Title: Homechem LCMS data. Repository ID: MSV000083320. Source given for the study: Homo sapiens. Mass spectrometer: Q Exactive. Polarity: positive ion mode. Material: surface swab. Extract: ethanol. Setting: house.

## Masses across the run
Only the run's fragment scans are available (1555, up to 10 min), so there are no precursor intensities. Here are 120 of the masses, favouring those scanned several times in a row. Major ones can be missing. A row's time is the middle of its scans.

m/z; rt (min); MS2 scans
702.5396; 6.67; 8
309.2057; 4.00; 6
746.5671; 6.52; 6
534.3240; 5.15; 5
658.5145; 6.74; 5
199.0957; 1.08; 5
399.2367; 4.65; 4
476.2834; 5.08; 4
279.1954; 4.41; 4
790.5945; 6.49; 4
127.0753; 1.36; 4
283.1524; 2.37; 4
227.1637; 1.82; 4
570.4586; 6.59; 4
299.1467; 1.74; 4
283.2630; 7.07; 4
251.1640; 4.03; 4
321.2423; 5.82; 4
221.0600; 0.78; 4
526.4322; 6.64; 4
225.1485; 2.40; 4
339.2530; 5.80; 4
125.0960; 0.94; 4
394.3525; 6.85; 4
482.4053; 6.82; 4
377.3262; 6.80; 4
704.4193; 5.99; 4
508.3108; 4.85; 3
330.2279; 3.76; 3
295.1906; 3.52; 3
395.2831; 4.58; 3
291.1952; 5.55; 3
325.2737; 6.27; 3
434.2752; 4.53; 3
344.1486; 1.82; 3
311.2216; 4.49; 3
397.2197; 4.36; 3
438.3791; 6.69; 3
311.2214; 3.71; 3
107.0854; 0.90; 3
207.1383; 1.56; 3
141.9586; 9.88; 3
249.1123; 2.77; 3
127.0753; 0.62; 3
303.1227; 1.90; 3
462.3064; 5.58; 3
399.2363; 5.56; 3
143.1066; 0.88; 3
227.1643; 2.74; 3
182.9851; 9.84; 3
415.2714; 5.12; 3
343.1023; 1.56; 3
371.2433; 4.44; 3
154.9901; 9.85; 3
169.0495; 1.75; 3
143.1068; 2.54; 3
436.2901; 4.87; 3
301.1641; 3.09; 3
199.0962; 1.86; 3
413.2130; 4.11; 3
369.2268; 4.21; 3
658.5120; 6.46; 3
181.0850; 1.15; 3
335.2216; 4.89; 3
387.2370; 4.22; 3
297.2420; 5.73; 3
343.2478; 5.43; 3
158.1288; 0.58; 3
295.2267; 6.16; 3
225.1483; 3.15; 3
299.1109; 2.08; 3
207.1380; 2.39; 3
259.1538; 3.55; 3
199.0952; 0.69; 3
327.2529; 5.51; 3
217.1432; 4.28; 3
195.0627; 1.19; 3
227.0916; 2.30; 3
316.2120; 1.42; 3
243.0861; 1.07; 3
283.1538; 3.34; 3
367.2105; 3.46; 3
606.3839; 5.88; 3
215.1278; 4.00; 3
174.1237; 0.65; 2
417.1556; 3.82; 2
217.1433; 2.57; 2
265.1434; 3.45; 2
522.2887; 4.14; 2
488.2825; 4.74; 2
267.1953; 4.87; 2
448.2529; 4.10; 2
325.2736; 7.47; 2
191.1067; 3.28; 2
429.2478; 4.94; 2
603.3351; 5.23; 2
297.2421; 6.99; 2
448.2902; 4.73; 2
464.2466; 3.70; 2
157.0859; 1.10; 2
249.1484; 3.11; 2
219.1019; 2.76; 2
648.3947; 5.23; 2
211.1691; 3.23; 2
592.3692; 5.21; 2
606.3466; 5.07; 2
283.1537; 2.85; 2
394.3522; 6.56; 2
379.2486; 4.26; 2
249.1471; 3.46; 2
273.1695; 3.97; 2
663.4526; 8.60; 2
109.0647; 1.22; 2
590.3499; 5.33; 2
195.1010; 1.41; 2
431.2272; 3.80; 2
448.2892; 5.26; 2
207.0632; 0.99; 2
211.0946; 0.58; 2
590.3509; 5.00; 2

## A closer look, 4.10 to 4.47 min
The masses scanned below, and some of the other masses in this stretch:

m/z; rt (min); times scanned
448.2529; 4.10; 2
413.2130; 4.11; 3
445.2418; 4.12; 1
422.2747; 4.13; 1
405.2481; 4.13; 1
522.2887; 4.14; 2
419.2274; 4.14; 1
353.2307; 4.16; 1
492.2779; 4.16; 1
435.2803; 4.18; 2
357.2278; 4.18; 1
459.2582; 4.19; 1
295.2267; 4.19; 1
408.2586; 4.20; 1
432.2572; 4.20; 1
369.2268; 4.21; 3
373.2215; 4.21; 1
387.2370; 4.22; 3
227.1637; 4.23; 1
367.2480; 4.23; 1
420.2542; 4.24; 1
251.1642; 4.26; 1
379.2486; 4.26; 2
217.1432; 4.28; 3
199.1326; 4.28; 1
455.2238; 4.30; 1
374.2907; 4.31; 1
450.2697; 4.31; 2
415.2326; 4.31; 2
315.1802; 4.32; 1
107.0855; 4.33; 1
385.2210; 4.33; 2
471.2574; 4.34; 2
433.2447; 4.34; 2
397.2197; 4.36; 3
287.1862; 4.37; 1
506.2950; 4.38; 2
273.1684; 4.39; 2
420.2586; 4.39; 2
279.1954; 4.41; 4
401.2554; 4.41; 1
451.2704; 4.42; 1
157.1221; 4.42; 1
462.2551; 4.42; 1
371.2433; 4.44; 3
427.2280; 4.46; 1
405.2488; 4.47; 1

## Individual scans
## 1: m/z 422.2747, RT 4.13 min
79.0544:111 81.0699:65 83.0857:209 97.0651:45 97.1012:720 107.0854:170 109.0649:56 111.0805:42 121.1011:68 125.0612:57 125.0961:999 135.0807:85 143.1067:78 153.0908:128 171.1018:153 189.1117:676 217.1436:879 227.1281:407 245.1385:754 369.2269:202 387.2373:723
Best ion formula, uncertain: C20H40NO8+.
Peak formulas, by exact mass:
  387.2373 = C20H35O7+ (loss of H2O + NH3)
  369.2269 = C20H33O6+ (loss of 2 H2O + NH3)
  245.1385 = C12H21O5+ (loss of C8H19NO3)
  227.1281 = C12H19O4+
  217.1436 = C11H21O4+
  189.1117 = C9H17O4+
  171.1018 = C9H15O3+
  153.0908 = C9H13O2+
  143.1067 = C8H15O2+
  111.0805 = C7H11O+
  109.0649 = C7H9O+
  107.0854 = C8H11+
  97.1012 = C7H13+
  97.0651 = C6H9O+
  83.0857 = C6H11+
  81.0699 = C6H9+
  79.0544 = C6H7+

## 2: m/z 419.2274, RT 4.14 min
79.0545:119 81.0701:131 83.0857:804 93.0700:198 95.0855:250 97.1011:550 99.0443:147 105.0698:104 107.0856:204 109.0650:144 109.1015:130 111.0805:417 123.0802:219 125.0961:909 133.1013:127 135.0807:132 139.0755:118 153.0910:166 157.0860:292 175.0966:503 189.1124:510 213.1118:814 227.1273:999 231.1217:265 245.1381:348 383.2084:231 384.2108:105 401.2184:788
Best ion formula, uncertain: C20H35O9+.
Peak formulas, by exact mass:
  401.2184 = C20H33O8+ (loss of H2O)
  245.1381 = C12H21O5+ (loss of C8H14O4)
  231.1217 = C11H19O5+ (loss of C9H16O4)
  227.1273 = C12H19O4+ (loss of C8H16O5)
  213.1118 = C11H17O4+
  189.1124 = C9H17O4+
  175.0966 = C8H15O4+
  157.0860 = C8H13O3+
  153.0910 = C9H13O2+
  139.0755 = C8H11O2+
  111.0805 = C7H11O+
  109.1015 = C8H13+
  109.0650 = C7H9O+
  107.0856 = C8H11+
  105.0698 = C8H9+
  99.0443 = C5H7O2+
  97.1011 = C7H13+
  95.0855 = C7H11+
  93.0700 = C7H9+
  83.0857 = C6H11+
  81.0701 = C6H9+
  79.0545 = C6H7+

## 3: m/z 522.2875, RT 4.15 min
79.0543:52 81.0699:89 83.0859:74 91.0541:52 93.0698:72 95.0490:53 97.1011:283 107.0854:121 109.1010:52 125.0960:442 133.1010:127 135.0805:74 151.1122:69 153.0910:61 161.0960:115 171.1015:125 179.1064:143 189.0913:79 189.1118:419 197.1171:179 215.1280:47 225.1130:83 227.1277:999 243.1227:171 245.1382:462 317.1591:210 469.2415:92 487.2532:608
By mass alone: 171.1015 C9H15O3+, 151.1122 C10H15O+, 109.1010 C8H13+, 107.0854 C8H11+, 97.1011 C7H13+, 95.0490 C6H7O+, 93.0698 C7H9+, 91.0541 C7H7+, 83.0859 C6H11+, 81.0699 C6H9+, 79.0543 C6H7+.

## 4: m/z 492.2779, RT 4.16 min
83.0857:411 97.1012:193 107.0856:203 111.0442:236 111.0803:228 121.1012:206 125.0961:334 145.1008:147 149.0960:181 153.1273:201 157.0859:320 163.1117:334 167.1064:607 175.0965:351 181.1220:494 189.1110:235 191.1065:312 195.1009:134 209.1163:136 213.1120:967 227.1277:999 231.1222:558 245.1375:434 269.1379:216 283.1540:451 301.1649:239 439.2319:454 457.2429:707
Best ion formula, uncertain: C23H42NO10+.
Peak formulas, by exact mass:
  457.2429 = C23H37O9+ (loss of H2O + NH3)
  439.2319 = C23H35O8+ (loss of 2 H2O + NH3)
  301.1649 = C15H25O6+ (loss of C8H17NO4)
  283.1540 = C15H23O5+
  269.1379 = C14H21O5+
  245.1375 = C12H21O5+
  231.1222 = C11H19O5+
  227.1277 = C12H19O4+
  213.1120 = C11H17O4+
  209.1163 = C12H17O3+
  195.1009 = C11H15O3+
  191.1065 = C12H15O2+
  181.1220 = C11H17O2+
  175.0965 = C8H15O4+
  167.1064 = C10H15O2+
  163.1117 = C11H15O+
  157.0859 = C8H13O3+
  153.1273 = C10H17O+
  149.0960 = C10H13O+
  145.1008 = C11H13+
  111.0803 = C7H11O+
  111.0442 = C6H7O2+
  107.0856 = C8H11+
  97.1012 = C7H13+
  83.0857 = C6H11+

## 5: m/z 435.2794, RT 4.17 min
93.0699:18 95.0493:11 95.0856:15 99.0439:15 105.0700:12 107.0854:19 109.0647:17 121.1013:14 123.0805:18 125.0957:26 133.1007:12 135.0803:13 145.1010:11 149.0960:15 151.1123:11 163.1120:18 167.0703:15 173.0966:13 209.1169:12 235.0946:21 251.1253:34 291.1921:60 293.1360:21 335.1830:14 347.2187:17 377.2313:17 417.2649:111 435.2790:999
By mass alone: 163.1120 C11H15O+, 149.0960 C10H13O+, 145.1010 C11H13+, 109.0647 C7H9O+, 107.0854 C8H11+, 105.0700 C8H9+, 99.0439 C5H7O2+, 95.0856 C7H11+, 95.0493 C6H7O+, 93.0699 C7H9+.

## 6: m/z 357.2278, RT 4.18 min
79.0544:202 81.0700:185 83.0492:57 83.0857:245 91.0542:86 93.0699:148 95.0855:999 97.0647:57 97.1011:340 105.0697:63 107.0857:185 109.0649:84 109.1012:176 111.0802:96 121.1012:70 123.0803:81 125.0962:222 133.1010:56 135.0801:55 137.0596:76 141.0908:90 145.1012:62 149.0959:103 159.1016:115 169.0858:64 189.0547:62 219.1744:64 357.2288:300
Likely formula C19H32O6 ([M+H]+, ion C19H33O6+).
Peak formulas, by exact mass:
  357.2288 = C19H33O6+ precursor
  219.1744 = C15H23O+ (loss of C4H10O5)
  189.0547 = C11H9O3+
  169.0858 = C9H13O3+ (loss of C10H20O3)
  159.1016 = C8H15O3+ (loss of C11H18O3)
  149.0959 = C10H13O+
  145.1012 = C11H13+
  141.0908 = C8H13O2+
  137.0596 = C8H9O2+
  111.0802 = C7H11O+
  109.1012 = C8H13+
  109.0649 = C7H9O+
  107.0857 = C8H11+
  105.0697 = C8H9+
  97.1011 = C7H13+
  97.0647 = C6H9O+
  95.0855 = C7H11+
  93.0699 = C7H9+
  91.0542 = C7H7+
  83.0857 = C6H11+
  83.0492 = C5H7O+
  81.0700 = C6H9+
  79.0544 = C6H7+

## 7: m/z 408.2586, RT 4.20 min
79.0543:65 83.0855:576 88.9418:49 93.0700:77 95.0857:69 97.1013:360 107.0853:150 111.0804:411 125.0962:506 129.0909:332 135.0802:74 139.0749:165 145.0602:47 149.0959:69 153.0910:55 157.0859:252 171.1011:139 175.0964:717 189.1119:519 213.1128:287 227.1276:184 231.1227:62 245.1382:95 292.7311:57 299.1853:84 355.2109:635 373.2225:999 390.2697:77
Best ion formula, uncertain: C19H38NO8+.
Peak formulas, by exact mass:
  373.2225 = C19H33O7+ (loss of H2O + NH3)
  355.2109 = C19H31O6+ (loss of 2 H2O + NH3)
  299.1853 = C16H27O5+
  245.1382 = C12H21O5+ (loss of C7H17NO3)
  231.1227 = C11H19O5+ (loss of C8H19NO3)
  213.1128 = C11H17O4+
  189.1119 = C9H17O4+
  175.0964 = C8H15O4+
  171.1011 = C9H15O3+
  157.0859 = C8H13O3+
  153.0910 = C9H13O2+
  149.0959 = C10H13O+
  139.0749 = C8H11O2+
  129.0909 = C7H13O2+
  111.0804 = C7H11O+
  107.0853 = C8H11+
  97.1013 = C7H13+
  95.0857 = C7H11+
  93.0700 = C7H9+
  83.0855 = C6H11+
  79.0543 = C6H7+

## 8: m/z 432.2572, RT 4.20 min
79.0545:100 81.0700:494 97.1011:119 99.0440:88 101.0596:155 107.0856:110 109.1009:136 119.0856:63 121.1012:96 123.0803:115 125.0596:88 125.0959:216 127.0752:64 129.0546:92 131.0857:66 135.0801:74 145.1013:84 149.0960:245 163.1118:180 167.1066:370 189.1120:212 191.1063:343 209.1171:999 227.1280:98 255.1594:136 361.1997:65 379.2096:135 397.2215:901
Likely formula C21H34O8 ([M+NH4]+, ion C21H38NO8+). A better scan would help confirm this.
Peak formulas, by exact mass:
  397.2215 = C21H33O7+ (loss of H2O + NH3)
  361.1997 = C21H29O5+
  255.1594 = C14H23O4+ (loss of C7H15NO4)
  227.1280 = C12H19O4+
  209.1171 = C12H17O3+
  191.1063 = C12H15O2+
  189.1120 = C9H17O4+
  167.1066 = C10H15O2+
  163.1118 = C11H15O+
  149.0960 = C10H13O+
  145.1013 = C11H13+
  131.0857 = C10H11+
  129.0546 = C6H9O3+
  127.0752 = C7H11O2+
  125.0596 = C7H9O2+
  119.0856 = C9H11+
  109.1009 = C8H13+
  107.0856 = C8H11+
  101.0596 = C5H9O2+
  99.0440 = C5H7O2+
  97.1011 = C7H13+
  81.0700 = C6H9+
  79.0545 = C6H7+

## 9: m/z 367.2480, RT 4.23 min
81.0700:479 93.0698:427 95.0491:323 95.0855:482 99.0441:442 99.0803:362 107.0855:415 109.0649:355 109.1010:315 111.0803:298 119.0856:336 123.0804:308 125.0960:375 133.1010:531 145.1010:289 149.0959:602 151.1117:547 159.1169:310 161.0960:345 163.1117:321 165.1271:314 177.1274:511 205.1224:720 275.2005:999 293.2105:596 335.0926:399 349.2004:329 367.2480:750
Likely formula C21H34O5 ([M+H]+, ion C21H35O5+). A better scan would help confirm this.
Peak formulas, by exact mass:
  367.2480 = C21H35O5+ precursor
  293.2105 = C18H29O3+ (loss of C3H6O2)
  275.2005 = C18H27O2+ (loss of C3H8O3)
  205.1224 = C13H17O2+ (loss of C8H18O3)
  177.1274 = C12H17O+ (loss of C9H18O4)
  165.1271 = C11H17O+
  163.1117 = C11H15O+
  161.0960 = C11H13O+
  159.1169 = C12H15+
  151.1117 = C10H15O+
  149.0959 = C10H13O+
  145.1010 = C11H13+
  119.0856 = C9H11+
  111.0803 = C7H11O+
  109.1010 = C8H13+
  109.0649 = C7H9O+
  107.0855 = C8H11+
  99.0803 = C6H11O+
  99.0441 = C5H7O2+
  95.0855 = C7H11+
  95.0491 = C6H7O+
  93.0698 = C7H9+
  81.0700 = C6H9+

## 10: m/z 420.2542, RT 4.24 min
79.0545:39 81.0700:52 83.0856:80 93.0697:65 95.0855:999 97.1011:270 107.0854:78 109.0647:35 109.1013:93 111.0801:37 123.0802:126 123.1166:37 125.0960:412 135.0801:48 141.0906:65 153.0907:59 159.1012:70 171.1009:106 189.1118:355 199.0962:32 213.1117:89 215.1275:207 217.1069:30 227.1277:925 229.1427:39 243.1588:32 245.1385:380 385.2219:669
By mass alone: 159.1012 C8H15O3+, 141.0906 C8H13O2+, 109.1013 C8H13+, 107.0854 C8H11+, 97.1011 C7H13+, 95.0855 C7H11+, 93.0697 C7H9+, 83.0856 C6H11+, 81.0700 C6H9+.

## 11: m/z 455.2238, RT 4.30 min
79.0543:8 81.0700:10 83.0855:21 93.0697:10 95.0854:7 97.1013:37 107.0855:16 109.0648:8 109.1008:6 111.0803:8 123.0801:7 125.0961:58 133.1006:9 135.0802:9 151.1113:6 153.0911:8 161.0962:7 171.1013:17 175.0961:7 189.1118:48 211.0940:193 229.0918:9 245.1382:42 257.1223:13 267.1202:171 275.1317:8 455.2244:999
Best ion formula, uncertain: C21H36NaO9+.
Peak formulas, by exact mass:
  455.2244 = C21H36NaO9+ precursor
  267.1202 = C12H20NaO5+ (loss of C9H16O4)
  257.1223 = C9H21O8+ (loss of C12H15NaO)
  245.1382 = C12H21O5+
  229.0918 = C7H17O8+
  211.0940 = C9H16NaO4+
  189.1118 = C9H17O4+
  171.1013 = C9H15O3+
  153.0911 = C9H13O2+
  111.0803 = C7H11O+
  109.0648 = C7H9O+
  107.0855 = C8H11+
  97.1013 = C7H13+
  93.0697 = C7H9+
  83.0855 = C6H11+
  81.0700 = C6H9+
  79.0543 = C6H7+

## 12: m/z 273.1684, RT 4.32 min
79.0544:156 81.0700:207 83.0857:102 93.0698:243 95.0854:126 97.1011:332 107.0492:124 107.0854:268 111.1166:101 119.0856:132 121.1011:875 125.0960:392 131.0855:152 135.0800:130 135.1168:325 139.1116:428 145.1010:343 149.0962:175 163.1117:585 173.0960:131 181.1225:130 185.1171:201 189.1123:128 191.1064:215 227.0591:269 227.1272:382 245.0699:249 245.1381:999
Best ion formula, uncertain: C14H25O5+.
Peak formulas, by exact mass:
  245.1381 = C12H21O5+ (loss of C2H4)
  227.1272 = C12H19O4+ (loss of C2H6O)
  191.1064 = C12H15O2+
  189.1123 = C9H17O4+ (loss of C5H8O)
  185.1171 = C10H17O3+ (loss of C4H8O2)
  181.1225 = C11H17O2+ (loss of C3H8O3)
  173.0960 = C12H13O+
  163.1117 = C11H15O+
  149.0962 = C10H13O+
  145.1010 = C11H13+
  139.1116 = C9H15O+ (loss of C5H10O4)
  135.1168 = C10H15+ (loss of C4H10O5)
  131.0855 = C10H11+
  119.0856 = C9H11+
  111.1166 = C8H15+ (loss of C6H10O5)
  107.0854 = C8H11+ (loss of C6H14O5)
  107.0492 = C7H7O+
  97.1011 = C7H13+ (loss of C7H12O5)
  95.0854 = C7H11+ (loss of C7H14O5)
  93.0698 = C7H9+ (loss of C7H16O5)
  83.0857 = C6H11+ (loss of C8H14O5)
  81.0700 = C6H9+ (loss of C8H16O5)
  79.0544 = C6H7+ (loss of C8H18O5)

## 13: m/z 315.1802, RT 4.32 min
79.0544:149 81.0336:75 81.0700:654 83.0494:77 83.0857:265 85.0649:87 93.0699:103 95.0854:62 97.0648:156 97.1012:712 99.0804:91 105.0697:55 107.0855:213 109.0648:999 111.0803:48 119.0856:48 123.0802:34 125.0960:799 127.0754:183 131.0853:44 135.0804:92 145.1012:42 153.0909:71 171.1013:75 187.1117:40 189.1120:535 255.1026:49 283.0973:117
Likely formula C16H26O6 ([M+H]+, ion C16H27O6+).
Peak formulas, by exact mass:
  189.1120 = C9H17O4+ (loss of C7H10O2)
  187.1117 = C13H15O+
  171.1013 = C9H15O3+ (loss of C7H12O3)
  153.0909 = C9H13O2+ (loss of C7H14O4)
  145.1012 = C11H13+
  131.0853 = C10H11+
  127.0754 = C7H11O2+ (loss of C9H16O4)
  119.0856 = C9H11+ (loss of C7H16O6)
  111.0803 = C7H11O+
  109.0648 = C7H9O+
  107.0855 = C8H11+
  105.0697 = C8H9+
  99.0804 = C6H11O+
  97.1012 = C7H13+
  97.0648 = C6H9O+
  95.0854 = C7H11+
  93.0699 = C7H9+
  85.0649 = C5H9O+
  83.0857 = C6H11+
  83.0494 = C5H7O+
  81.0700 = C6H9+
  81.0336 = C5H5O+
  79.0544 = C6H7+

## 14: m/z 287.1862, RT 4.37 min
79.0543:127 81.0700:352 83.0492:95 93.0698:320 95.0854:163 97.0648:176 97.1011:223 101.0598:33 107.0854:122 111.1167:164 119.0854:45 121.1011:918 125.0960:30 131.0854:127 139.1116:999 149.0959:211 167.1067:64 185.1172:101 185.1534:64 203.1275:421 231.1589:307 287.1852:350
Likely formula C15H26O5 ([M+H]+, ion C15H27O5+).
Peak formulas, by exact mass:
  287.1852 = C15H27O5+ precursor
  231.1589 = C12H23O4+ (loss of C3H4O)
  203.1275 = C10H19O4+ (loss of C5H8O)
  185.1534 = C11H21O2+ (loss of C4H6O3)
  185.1172 = C10H17O3+ (loss of C5H10O2)
  167.1067 = C10H15O2+ (loss of C5H12O3)
  149.0959 = C10H13O+
  139.1116 = C9H15O+ (loss of C6H12O4)
  131.0854 = C10H11+
  119.0854 = C9H11+
  111.1167 = C8H15+ (loss of C7H12O5)
  107.0854 = C8H11+ (loss of C7H16O5)
  97.1011 = C7H13+ (loss of C8H14O5)
  97.0648 = C6H9O+ (loss of C9H18O4)
  95.0854 = C7H11+ (loss of C8H16O5)
  93.0698 = C7H9+ (loss of C8H18O5)
  83.0492 = C5H7O+
  81.0700 = C6H9+
  79.0543 = C6H7+

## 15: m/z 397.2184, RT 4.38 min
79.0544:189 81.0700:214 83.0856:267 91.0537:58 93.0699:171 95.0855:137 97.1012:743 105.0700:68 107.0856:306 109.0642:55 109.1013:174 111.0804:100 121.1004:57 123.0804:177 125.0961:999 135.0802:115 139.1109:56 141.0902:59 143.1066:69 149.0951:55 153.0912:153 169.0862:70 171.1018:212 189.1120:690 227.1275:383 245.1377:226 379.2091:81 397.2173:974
Best ion formula, uncertain: C19H34NaO7+. Another ion of the same compound would help confirm this.
Peak formulas, by exact mass:
  397.2173 = C19H34NaO7+ precursor
  379.2091 = C19H32NaO6+ (loss of H2O)
  245.1377 = C12H21O5+ (loss of C7H13NaO2)
  227.1275 = C12H19O4+ (loss of C7H15NaO3)
  189.1120 = C9H17O4+
  171.1018 = C9H15O3+
  169.0862 = C9H13O3+
  153.0912 = C9H13O2+
  149.0951 = C10H13O+
  143.1066 = C8H15O2+
  141.0902 = C8H13O2+
  139.1109 = C9H15O+
  111.0804 = C7H11O+
  109.1013 = C8H13+
  109.0642 = C7H9O+
  107.0856 = C8H11+
  105.0700 = C8H9+
  97.1012 = C7H13+
  95.0855 = C7H11+
  93.0699 = C7H9+
  91.0537 = C7H7+
  83.0856 = C6H11+
  81.0700 = C6H9+
  79.0544 = C6H7+

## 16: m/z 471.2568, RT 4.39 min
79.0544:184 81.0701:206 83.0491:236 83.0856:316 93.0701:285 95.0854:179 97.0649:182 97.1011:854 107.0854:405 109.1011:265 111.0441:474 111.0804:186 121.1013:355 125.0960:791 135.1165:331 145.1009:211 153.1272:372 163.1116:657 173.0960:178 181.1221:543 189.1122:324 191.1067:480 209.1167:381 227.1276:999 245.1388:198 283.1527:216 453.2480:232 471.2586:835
Likely formula C24H38O9 ([M+H]+, ion C24H39O9+).
Peak formulas, by exact mass:
  471.2586 = C24H39O9+ precursor
  453.2480 = C24H37O8+ (loss of H2O)
  245.1388 = C12H21O5+
  227.1276 = C12H19O4+
  209.1167 = C12H17O3+
  191.1067 = C12H15O2+
  189.1122 = C9H17O4+
  181.1221 = C11H17O2+
  173.0960 = C12H13O+
  163.1116 = C11H15O+
  153.1272 = C10H17O+
  145.1009 = C11H13+
  135.1165 = C10H15+
  111.0804 = C7H11O+
  111.0441 = C6H7O2+
  109.1011 = C8H13+
  107.0854 = C8H11+
  97.1011 = C7H13+
  97.0649 = C6H9O+
  95.0854 = C7H11+
  93.0701 = C7H9+
  83.0856 = C6H11+
  83.0491 = C5H7O+
  81.0701 = C6H9+
  79.0544 = C6H7+

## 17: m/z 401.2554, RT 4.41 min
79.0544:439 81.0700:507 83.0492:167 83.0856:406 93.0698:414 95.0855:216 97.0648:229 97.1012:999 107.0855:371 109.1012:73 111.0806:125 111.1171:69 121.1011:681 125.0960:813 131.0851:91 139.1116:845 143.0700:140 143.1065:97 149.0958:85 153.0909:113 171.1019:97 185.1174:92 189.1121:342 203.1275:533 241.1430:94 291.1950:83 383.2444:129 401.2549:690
Mass differences fit H2O to 383.2444. By mass alone: 171.1019 C9H15O3+, 149.0958 C10H13O+, 143.1065 C8H15O2+, 143.0700 C7H11O3+, 139.1116 C9H15O+, 131.0851 C10H11+, 111.1171 C8H15+, 111.0806 C7H11O+, 109.1012 C8H13+, 107.0855 C8H11+, 97.1012 C7H13+, 97.0648 C6H9O+, 95.0855 C7H11+, 93.0698 C7H9+, 83.0856 C6H11+, 83.0492 C5H7O+, 81.0700 C6H9+, 79.0544 C6H7+. Candidate ion formulas, none certain: C20H38N2O4P+, score 0.12.

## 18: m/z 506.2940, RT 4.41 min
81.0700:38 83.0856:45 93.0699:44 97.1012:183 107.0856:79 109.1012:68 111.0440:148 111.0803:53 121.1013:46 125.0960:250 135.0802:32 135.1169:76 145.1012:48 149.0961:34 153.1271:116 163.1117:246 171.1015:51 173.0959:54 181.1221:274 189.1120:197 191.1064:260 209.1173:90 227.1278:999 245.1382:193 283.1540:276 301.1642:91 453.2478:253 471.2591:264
Likely formula C24H40O10 ([M+NH4]+, ion C24H44NO10+).
Peak formulas, by exact mass:
  471.2591 = C24H39O9+ (loss of H2O + NH3)
  453.2478 = C24H37O8+ (loss of 2 H2O + NH3)
  301.1642 = C15H25O6+
  283.1540 = C15H23O5+
  245.1382 = C12H21O5+
  227.1278 = C12H19O4+
  209.1173 = C12H17O3+
  191.1064 = C12H15O2+
  189.1120 = C9H17O4+
  181.1221 = C11H17O2+
  173.0959 = C12H13O+
  171.1015 = C9H15O3+
  163.1117 = C11H15O+
  153.1271 = C10H17O+
  145.1012 = C11H13+
  135.1169 = C10H15+
  111.0803 = C7H11O+
  111.0440 = C6H7O2+
  109.1012 = C8H13+
  107.0856 = C8H11+
  97.1012 = C7H13+
  93.0699 = C7H9+
  83.0856 = C6H11+

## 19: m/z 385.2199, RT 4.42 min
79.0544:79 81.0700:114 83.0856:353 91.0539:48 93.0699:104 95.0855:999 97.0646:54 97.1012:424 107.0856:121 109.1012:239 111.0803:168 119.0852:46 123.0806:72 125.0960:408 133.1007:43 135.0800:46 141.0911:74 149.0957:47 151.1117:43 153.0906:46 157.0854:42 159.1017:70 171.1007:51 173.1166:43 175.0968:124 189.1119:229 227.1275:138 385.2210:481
By mass alone: 159.1017 C8H15O3+, 141.0911 C8H13O2+, 111.0803 C7H11O+, 109.1012 C8H13+, 107.0856 C8H11+, 97.1012 C7H13+, 97.0646 C6H9O+, 95.0855 C7H11+, 93.0699 C7H9+, 83.0856 C6H11+, 81.0700 C6H9+, 79.0544 C6H7+. Candidate ion formulas, none certain: C18H34NaO7+, score 0.13.

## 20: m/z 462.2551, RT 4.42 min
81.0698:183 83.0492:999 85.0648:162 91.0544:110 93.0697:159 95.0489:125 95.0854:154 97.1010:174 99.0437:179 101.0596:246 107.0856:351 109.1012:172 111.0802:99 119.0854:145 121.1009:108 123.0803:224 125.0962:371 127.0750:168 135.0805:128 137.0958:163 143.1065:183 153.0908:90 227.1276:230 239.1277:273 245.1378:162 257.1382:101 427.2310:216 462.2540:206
By mass alone: 143.1065 C8H15O2+, 137.0958 C9H13O+, 127.0750 C7H11O2+, 119.0854 C9H11+, 111.0802 C7H11O+, 109.1012 C8H13+, 107.0856 C8H11+, 101.0596 C5H9O2+, 99.0437 C5H7O2+, 97.1010 C7H13+, 95.0854 C7H11+, 95.0489 C6H7O+, 93.0697 C7H9+, 91.0544 C7H7+, 85.0648 C5H9O+, 83.0492 C5H7O+, 81.0698 C6H9+.

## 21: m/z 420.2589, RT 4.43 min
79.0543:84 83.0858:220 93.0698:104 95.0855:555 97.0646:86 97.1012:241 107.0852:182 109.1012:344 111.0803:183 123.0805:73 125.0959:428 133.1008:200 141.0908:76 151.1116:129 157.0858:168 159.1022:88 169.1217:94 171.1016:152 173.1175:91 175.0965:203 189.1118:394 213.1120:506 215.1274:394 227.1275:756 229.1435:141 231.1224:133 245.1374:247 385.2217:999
Best ion formula, uncertain: C20H38NO8+.
Peak formulas, by exact mass:
  385.2217 = C20H33O7+ (loss of H2O + NH3)
  245.1374 = C12H21O5+ (loss of C8H17NO3)
  231.1224 = C11H19O5+ (loss of C9H19NO3)
  229.1435 = C12H21O4+ (loss of C8H17NO4)
  227.1275 = C12H19O4+ (loss of C8H19NO4)
  215.1274 = C11H19O4+
  213.1120 = C11H17O4+
  189.1118 = C9H17O4+
  175.0965 = C8H15O4+
  173.1175 = C9H17O3+
  171.1016 = C9H15O3+
  169.1217 = C10H17O2+
  159.1022 = C8H15O3+
  157.0858 = C8H13O3+
  151.1116 = C10H15O+
  141.0908 = C8H13O2+
  111.0803 = C7H11O+
  109.1012 = C8H13+
  107.0852 = C8H11+
  97.1012 = C7H13+
  97.0646 = C6H9O+
  95.0855 = C7H11+
  93.0698 = C7H9+
  83.0858 = C6H11+
  79.0543 = C6H7+

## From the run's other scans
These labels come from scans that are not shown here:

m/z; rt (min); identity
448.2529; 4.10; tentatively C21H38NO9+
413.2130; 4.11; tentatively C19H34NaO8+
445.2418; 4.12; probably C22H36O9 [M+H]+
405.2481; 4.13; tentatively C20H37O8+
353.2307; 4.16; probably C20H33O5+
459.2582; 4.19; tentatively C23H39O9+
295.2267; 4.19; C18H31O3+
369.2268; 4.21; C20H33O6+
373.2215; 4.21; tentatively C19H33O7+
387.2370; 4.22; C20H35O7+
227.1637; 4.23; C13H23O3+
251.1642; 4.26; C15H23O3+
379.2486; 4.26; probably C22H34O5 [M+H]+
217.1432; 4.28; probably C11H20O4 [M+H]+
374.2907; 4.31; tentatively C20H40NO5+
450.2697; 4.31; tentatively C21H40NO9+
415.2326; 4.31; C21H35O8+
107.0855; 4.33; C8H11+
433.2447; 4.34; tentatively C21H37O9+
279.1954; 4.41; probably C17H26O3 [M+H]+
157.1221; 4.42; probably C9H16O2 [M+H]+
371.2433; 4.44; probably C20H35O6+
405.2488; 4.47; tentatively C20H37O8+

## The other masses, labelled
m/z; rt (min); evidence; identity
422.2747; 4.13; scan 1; tentatively C20H40NO8+
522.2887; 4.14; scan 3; not assigned
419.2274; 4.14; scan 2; tentatively C20H35O9+
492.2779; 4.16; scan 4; tentatively C23H42NO10+
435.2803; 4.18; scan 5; not assigned
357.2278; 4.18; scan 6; probably C19H32O6 [M+H]+
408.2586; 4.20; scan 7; tentatively C19H38NO8+
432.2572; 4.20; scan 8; probably C21H34O8 [M+NH4]+
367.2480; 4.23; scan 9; probably C21H34O5 [M+H]+
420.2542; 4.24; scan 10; not assigned
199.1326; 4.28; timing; probably [M+H-H2O]+ of the molecule that gives 217.1432 (C11H20O4)
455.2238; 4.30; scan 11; tentatively C21H36NaO9+
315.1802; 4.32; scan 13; probably C16H26O6 [M+H]+
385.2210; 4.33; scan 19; not assigned
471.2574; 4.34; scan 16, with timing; probably [M+H-H2O]+ of the molecule that gives 506.2950 (C24H40O10)
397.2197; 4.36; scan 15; tentatively C19H34NaO7+
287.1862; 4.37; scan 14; probably C15H26O5 [M+H]+
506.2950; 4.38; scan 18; probably C24H40O10 [M+NH4]+
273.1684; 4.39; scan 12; tentatively C14H25O5+
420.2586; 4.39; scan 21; tentatively C20H38NO8+
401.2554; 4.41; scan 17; not assigned
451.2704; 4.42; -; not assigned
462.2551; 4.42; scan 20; not assigned
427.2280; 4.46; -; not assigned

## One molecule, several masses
- At 4.28 min, 2 masses probably come from one molecule, C11H20O4: 217.1432 [M+H]+ and 199.1326 [M+H-H2O]+.
- At 4.38 min, 2 masses probably come from one molecule, C24H40O10: 506.2950 [M+NH4]+ and 471.2574 [M+H-H2O]+.